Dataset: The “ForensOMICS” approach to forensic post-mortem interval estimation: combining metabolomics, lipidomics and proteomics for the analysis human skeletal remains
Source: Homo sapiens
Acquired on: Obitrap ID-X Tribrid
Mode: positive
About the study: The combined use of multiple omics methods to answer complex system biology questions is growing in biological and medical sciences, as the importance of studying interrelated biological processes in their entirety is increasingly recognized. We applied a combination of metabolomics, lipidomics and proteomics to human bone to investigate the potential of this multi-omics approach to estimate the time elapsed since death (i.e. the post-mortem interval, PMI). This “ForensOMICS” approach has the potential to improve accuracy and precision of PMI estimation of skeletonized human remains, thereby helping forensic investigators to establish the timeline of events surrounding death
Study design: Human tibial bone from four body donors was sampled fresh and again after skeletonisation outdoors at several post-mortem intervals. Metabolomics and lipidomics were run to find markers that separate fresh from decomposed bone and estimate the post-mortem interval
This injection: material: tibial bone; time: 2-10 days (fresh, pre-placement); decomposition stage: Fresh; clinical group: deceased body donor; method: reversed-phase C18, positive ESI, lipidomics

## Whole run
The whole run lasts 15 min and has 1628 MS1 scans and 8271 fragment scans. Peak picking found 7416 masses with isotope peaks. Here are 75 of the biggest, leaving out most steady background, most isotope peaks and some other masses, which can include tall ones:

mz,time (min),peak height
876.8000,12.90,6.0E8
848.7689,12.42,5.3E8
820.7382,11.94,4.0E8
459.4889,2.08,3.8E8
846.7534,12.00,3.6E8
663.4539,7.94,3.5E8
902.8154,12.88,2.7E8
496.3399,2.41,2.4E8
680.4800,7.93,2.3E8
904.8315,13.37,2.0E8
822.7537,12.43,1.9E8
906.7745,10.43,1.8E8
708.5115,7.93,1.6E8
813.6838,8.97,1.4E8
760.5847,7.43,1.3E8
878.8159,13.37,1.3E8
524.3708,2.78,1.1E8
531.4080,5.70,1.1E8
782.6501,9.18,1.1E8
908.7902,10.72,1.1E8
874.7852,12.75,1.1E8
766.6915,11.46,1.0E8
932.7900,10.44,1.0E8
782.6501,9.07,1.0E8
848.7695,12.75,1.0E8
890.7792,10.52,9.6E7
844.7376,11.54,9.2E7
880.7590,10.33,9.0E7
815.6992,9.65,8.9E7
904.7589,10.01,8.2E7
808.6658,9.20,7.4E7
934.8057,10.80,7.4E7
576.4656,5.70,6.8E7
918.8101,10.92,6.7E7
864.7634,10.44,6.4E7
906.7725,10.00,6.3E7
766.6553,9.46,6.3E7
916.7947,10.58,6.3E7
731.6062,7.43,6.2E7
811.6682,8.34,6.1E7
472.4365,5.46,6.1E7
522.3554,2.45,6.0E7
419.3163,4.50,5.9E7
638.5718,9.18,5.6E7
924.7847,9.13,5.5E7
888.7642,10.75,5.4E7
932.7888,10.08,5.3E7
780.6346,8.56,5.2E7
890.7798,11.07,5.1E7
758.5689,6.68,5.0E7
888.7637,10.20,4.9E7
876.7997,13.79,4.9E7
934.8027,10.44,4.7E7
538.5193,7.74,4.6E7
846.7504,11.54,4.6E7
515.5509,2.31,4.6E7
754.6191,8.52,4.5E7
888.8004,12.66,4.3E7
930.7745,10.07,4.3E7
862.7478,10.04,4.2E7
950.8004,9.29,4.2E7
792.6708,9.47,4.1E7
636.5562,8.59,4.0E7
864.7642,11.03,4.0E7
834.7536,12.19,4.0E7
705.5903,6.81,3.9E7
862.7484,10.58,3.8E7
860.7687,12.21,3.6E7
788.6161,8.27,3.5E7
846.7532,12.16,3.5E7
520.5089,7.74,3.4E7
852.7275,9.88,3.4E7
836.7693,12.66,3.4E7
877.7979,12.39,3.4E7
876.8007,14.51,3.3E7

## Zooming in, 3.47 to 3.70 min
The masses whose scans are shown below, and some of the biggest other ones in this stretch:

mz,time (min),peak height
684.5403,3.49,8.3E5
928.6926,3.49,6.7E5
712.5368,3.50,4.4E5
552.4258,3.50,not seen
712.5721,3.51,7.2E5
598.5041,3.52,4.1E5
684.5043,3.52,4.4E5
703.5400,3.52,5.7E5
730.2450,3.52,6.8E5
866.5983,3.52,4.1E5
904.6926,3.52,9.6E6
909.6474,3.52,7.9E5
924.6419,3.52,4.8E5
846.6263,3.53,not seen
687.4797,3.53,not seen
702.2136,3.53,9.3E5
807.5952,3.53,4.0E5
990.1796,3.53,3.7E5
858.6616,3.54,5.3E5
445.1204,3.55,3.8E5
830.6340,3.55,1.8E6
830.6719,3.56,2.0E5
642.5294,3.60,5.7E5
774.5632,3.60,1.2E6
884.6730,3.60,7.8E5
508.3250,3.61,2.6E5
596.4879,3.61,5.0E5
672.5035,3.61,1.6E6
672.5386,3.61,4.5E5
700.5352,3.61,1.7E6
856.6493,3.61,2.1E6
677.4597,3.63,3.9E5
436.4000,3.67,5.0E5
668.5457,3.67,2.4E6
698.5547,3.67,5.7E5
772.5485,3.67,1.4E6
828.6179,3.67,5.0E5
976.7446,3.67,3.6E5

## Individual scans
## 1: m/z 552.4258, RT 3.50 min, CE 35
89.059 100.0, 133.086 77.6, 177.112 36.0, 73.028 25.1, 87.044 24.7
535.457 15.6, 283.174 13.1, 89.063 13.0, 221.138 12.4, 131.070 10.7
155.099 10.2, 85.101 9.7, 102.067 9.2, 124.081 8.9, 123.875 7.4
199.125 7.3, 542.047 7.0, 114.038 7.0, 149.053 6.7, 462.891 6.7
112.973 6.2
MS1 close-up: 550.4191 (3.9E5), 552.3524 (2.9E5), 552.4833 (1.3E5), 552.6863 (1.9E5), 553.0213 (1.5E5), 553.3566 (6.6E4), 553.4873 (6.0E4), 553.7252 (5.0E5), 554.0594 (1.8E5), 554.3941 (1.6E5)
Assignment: Fragments with one fitting formula: 131.070 C6H11O3+, 89.059 C4H9O2+, 87.044 C4H7O2+, 85.101 C6H13+, 73.028 C3H5O2+. Commonly read as 89.059 (polyethylene glycol unit), though other structures fit. Formula: undetermined. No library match.

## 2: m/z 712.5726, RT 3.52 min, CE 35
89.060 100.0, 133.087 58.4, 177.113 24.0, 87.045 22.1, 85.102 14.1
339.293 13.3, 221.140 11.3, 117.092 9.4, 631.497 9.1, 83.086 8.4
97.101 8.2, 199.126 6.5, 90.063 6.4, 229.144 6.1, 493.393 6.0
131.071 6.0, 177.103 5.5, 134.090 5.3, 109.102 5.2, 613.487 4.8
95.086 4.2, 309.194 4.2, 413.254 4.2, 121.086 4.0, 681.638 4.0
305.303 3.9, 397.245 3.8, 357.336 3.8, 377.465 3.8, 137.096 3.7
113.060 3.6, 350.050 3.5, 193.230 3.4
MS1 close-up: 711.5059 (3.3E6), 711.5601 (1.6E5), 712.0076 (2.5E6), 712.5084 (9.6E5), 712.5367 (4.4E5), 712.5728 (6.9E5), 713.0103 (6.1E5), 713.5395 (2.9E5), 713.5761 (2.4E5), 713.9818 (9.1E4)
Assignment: Fragments with one fitting formula: 97.101 C7H13+, 89.060 C4H9O2+, 87.045 C4H7O2+, 85.102 C6H13+, 83.086 C6H11+. Commonly read as 89.060 (polyethylene glycol unit), though other structures fit. Formula: undetermined. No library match. The spectrum may be mixed.

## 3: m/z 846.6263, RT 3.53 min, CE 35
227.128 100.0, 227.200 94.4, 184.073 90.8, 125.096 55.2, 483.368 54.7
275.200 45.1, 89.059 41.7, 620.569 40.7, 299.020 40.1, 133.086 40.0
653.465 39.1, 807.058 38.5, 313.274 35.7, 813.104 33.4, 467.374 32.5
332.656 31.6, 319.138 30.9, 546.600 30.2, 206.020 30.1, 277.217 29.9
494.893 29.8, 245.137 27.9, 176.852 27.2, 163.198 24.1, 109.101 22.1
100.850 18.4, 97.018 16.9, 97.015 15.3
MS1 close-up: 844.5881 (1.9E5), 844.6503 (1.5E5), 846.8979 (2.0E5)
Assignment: Fragments with one fitting formula: 125.096 C8H13O+, 109.101 C8H13+, 89.059 C4H9O2+. Commonly read as 89.059 (polyethylene glycol unit), though other structures fit. Formula: undetermined. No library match.

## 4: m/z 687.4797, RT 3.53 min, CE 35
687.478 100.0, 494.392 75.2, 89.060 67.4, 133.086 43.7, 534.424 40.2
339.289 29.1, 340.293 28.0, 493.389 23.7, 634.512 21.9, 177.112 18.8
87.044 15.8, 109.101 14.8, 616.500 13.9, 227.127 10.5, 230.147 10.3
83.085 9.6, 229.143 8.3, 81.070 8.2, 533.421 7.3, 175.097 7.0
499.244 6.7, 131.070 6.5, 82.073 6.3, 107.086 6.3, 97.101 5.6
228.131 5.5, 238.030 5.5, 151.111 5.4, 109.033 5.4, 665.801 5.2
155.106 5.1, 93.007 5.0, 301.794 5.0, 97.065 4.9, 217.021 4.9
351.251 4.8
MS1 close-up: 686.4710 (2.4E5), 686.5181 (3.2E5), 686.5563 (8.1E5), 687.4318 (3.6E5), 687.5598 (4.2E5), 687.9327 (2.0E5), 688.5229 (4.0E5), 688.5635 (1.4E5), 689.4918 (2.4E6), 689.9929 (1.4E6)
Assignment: Fragments with one fitting formula: 109.101 C8H13+, 89.060 C4H9O2+, 87.044 C4H7O2+, 83.085 C6H11+, 81.070 C6H9+. Commonly read as 89.060 (polyethylene glycol unit), though other structures fit. Formula: undetermined. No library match.

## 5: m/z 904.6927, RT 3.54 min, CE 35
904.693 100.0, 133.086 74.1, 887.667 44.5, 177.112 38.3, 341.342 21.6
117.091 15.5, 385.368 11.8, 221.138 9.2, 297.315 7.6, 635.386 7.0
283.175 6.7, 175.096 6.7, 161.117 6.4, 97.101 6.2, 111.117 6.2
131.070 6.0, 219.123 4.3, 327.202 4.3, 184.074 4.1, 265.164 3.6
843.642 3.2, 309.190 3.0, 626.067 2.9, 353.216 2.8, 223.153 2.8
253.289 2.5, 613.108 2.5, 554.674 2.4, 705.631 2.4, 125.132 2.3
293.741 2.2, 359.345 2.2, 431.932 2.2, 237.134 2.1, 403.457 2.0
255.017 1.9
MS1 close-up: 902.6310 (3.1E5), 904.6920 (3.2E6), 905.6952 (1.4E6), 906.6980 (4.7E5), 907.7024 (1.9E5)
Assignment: Precursor loses NH3 to 887.667. C46H98NO15+; most likely C46H94O15 as [M+NH4]+. No structure assigned. Confidence 0.75.
Structure candidates for C46H94O15 [M+NH4]+, most likely first: CCCCCCCCCCCCCCCCCCOCCOCCOCCOCCOCCOCCOCCOCCOCCOCCOCCOCCOCCOCCO, p=0.35; none of these, p=0.65

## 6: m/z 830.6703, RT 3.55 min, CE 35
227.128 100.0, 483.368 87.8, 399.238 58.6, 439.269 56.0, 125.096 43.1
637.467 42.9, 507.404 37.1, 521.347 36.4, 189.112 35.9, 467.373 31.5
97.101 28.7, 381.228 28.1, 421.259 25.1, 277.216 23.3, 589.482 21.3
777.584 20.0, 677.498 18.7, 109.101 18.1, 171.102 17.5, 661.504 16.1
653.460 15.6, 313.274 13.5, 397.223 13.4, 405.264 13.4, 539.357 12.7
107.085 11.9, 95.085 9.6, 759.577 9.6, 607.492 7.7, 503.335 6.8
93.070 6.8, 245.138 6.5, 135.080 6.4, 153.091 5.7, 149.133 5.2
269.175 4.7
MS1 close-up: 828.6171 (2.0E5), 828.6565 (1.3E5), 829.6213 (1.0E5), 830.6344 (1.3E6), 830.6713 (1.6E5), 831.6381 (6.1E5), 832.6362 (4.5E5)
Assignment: Fragments with one fitting formula: 171.102 C9H15O3+, 125.096 C8H13O+, 109.101 C8H13+, 107.085 C8H11+, 97.101 C7H13+. Formula: undetermined. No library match. The spectrum may be mixed.

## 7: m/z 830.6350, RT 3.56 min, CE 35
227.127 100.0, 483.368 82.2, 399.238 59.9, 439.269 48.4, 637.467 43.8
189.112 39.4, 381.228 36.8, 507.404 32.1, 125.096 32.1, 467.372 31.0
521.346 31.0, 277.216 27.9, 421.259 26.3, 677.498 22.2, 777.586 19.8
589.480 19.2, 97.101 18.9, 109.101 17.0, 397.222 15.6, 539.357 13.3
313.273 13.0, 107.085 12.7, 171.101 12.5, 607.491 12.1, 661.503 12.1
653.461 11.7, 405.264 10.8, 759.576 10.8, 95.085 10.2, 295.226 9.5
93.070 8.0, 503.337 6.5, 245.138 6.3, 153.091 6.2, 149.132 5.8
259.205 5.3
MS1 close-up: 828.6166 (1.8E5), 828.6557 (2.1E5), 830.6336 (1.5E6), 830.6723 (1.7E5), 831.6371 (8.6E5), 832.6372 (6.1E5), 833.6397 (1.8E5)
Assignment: Tentative composition C46H88NO11+.

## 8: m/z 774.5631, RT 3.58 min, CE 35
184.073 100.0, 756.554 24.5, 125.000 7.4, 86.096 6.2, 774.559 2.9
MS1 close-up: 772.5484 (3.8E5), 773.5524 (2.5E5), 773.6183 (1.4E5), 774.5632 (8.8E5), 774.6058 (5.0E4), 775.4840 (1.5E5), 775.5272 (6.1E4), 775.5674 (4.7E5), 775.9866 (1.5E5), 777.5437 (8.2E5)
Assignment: Precursor loses H2O to 756.554. Likely the lipid PC 34:2;O (C42H80NO9P, [M+H]+). Confidence 0.87.

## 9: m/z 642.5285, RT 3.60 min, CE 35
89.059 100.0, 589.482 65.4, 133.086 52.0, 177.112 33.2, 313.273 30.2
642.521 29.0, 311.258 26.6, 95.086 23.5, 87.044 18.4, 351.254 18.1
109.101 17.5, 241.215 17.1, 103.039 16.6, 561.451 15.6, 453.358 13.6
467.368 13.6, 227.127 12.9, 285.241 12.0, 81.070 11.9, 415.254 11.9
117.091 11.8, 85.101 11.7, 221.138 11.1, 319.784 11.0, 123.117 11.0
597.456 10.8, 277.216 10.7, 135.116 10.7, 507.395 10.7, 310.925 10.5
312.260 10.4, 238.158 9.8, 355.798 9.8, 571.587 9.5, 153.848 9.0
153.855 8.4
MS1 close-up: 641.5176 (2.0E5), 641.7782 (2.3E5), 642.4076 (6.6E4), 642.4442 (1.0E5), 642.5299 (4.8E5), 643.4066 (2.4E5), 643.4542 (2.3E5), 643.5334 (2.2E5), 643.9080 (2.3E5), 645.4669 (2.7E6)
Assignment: C37H72NO7+; most likely C37H68O7 as [M+NH4]+. No structure assigned. Confidence 0.87. Likely class: Fatty Acyls.
Structure candidates for C37H68O7 [M+NH4]+, most likely first: CCCCCCCCCCCCC(O)C1CCC(C(O)CCCCCCC(O)CCCCCC2CC(CC(C)=O)C(=O)O2)O1, p=0.07; CCCCCCC(O)CCCC(O)C1CCC(C2CCC(C(O)CCCCCCCCCCCCC3CC(C)OC3=O)O2)O1, p=0.05; CCCCCCCCCCCCCCC(O)C1CCC(C(O)CCCCC(O)CCCCCC2CC(CC(C)=O)C(=O)O2)O1, p=0.04; annoglacin B, CCCCCCCCCCCCC(O)C1CCC(C(O)CCCCC(O)CCCCCCCC(O)CC2=CC(C)OC2=O)O1, p=0.04; Squamoxinone, CCCCCCCCCCCCC(O)C1CCC(C(O)CCCCCC(O)CCCCCCC2CC(CC(C)=O)C(=O)O2)O1, p=0.03; none of these, p=0.77

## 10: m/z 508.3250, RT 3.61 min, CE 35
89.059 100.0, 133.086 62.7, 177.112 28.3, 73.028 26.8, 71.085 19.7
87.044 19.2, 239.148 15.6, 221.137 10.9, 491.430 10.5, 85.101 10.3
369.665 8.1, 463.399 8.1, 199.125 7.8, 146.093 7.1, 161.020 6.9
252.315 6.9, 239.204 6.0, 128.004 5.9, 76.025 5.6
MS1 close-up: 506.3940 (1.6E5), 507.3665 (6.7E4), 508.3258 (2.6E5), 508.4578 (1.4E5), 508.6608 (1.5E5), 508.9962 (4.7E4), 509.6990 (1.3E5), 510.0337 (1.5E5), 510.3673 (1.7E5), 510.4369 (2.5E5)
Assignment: Fragments with one fitting formula: 89.059 C4H9O2+, 87.044 C4H7O2+, 85.101 C6H13+, 73.028 C3H5O2+, 71.085 C5H11+. Commonly read as 89.059 (polyethylene glycol unit), though other structures fit. Candidate ion formulas, none certain: C28H46NO7+, score 0.17. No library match. The spectrum may be mixed.

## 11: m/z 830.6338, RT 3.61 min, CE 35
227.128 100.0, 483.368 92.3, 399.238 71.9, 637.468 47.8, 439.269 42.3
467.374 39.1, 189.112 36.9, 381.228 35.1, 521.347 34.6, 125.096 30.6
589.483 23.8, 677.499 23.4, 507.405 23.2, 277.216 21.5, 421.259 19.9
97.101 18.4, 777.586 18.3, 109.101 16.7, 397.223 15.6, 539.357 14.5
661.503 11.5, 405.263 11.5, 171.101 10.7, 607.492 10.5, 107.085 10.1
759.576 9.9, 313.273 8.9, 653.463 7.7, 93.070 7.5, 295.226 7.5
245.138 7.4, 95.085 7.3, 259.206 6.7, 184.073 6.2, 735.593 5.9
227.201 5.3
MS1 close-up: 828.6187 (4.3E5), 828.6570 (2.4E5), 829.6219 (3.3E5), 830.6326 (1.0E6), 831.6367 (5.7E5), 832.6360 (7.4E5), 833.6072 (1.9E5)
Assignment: Tentative composition C46H88NO11+.

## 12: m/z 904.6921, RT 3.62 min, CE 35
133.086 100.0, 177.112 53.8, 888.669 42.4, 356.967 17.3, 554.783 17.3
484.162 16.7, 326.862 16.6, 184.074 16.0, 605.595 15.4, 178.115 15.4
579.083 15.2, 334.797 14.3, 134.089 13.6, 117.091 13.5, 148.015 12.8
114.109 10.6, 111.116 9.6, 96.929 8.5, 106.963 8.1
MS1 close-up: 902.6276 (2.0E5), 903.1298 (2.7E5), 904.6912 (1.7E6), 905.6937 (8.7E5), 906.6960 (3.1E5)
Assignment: Tentative composition C46H98NO15+. This scan alone may not settle the call.

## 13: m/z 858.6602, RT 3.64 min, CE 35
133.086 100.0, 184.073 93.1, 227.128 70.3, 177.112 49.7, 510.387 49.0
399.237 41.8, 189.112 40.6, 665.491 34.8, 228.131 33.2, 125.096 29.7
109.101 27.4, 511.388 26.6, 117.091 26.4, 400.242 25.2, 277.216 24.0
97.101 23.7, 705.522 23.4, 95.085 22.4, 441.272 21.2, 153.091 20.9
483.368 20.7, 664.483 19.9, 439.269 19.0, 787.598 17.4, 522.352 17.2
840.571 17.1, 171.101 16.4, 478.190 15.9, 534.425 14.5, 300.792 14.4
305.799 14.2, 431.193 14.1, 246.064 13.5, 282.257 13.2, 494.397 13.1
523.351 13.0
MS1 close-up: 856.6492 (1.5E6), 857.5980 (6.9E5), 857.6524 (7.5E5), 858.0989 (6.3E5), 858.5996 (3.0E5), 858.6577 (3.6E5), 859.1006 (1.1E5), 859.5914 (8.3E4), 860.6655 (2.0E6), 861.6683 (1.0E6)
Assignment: Fragments with one fitting formula: 125.096 C8H13O+, 117.091 C6H13O2+, 109.101 C8H13+, 97.101 C7H13+, 95.085 C7H11+. Formula: undetermined. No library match. The spectrum may be mixed.

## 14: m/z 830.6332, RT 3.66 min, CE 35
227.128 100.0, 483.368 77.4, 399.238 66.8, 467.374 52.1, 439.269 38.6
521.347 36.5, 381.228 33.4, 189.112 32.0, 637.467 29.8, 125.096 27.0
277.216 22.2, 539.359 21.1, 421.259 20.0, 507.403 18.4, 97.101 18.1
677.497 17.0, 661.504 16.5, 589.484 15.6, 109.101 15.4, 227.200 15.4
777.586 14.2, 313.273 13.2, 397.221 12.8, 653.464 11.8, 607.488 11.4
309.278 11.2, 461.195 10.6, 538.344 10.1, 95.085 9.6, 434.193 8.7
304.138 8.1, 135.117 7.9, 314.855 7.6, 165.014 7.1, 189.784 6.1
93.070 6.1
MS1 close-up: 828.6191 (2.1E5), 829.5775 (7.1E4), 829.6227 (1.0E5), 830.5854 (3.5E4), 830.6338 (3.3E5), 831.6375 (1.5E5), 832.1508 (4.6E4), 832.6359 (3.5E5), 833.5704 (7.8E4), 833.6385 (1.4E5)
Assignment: Tentative composition C46H88NO11+.

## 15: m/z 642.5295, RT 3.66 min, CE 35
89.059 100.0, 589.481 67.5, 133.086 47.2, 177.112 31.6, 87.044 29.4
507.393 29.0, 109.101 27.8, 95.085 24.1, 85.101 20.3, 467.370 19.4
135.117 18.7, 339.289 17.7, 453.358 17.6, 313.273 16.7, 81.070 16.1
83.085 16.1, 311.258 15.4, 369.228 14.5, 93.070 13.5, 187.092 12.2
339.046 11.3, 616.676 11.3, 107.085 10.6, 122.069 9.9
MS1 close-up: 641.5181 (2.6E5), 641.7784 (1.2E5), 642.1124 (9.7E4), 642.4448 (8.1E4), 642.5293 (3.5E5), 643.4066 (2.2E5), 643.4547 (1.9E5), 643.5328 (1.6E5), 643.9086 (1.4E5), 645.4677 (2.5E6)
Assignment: C37H72NO7+; most likely C37H68O7 as [M+NH4]+. No structure assigned. Confidence 0.86. Likely class: Fatty Acyls.
Structure candidates for C37H68O7 [M+NH4]+, most likely first: CCCCCCCCCCCCC(O)C1CCC(C(O)CCCCCCC(O)CCCCCC2CC(CC(C)=O)C(=O)O2)O1, p=0.07; CCCCCCC(O)CCCC(O)C1CCC(C2CCC(C(O)CCCCCCCCCCCCC3CC(C)OC3=O)O2)O1, p=0.05; CCCCCCCCCCCCCCC(O)C1CCC(C(O)CCCCC(O)CCCCCC2CC(CC(C)=O)C(=O)O2)O1, p=0.04; annoglacin B, CCCCCCCCCCCCC(O)C1CCC(C(O)CCCCC(O)CCCCCCCC(O)CC2=CC(C)OC2=O)O1, p=0.04; Squamoxinone, CCCCCCCCCCCCC(O)C1CCC(C(O)CCCCCC(O)CCCCCCC2CC(CC(C)=O)C(=O)O2)O1, p=0.03; none of these, p=0.77

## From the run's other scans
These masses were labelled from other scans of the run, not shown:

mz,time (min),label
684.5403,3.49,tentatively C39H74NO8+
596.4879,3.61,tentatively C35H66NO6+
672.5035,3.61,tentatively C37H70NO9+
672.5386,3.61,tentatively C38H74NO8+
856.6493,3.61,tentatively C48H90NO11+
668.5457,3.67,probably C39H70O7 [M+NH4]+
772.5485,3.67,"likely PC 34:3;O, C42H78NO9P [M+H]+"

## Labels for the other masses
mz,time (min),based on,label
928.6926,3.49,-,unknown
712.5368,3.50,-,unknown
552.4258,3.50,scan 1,unknown
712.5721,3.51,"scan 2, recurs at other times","unknown (perhaps background, or a peak's tail)"
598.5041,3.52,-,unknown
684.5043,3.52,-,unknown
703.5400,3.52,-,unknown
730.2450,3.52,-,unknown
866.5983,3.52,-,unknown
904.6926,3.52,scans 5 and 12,probably C46H94O15 [M+NH4]+
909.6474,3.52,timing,probably [M+Na]+ of the molecule that gives 904.6926 (C46H94O15)
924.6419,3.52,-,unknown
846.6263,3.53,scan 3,unknown
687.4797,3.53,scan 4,unknown
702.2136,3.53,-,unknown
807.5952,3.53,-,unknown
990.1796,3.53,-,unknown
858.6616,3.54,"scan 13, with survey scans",probably an isotope peak of 856.6493
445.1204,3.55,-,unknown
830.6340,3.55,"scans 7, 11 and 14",tentatively C46H88NO11+
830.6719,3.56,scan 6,unknown
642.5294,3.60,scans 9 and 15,probably C37H68O7 [M+NH4]+
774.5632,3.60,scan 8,"likely PC 34:2;O, C42H80NO9P [M+H]+"
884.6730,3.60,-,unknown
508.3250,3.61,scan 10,unknown
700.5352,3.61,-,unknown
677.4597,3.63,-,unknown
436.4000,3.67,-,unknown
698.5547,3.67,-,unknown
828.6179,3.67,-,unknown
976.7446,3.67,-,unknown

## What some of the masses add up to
- At 3.52 min, 2 masses probably come from one molecule, C46H94O15: 904.6926 [M+NH4]+ and 909.6474 [M+Na]+.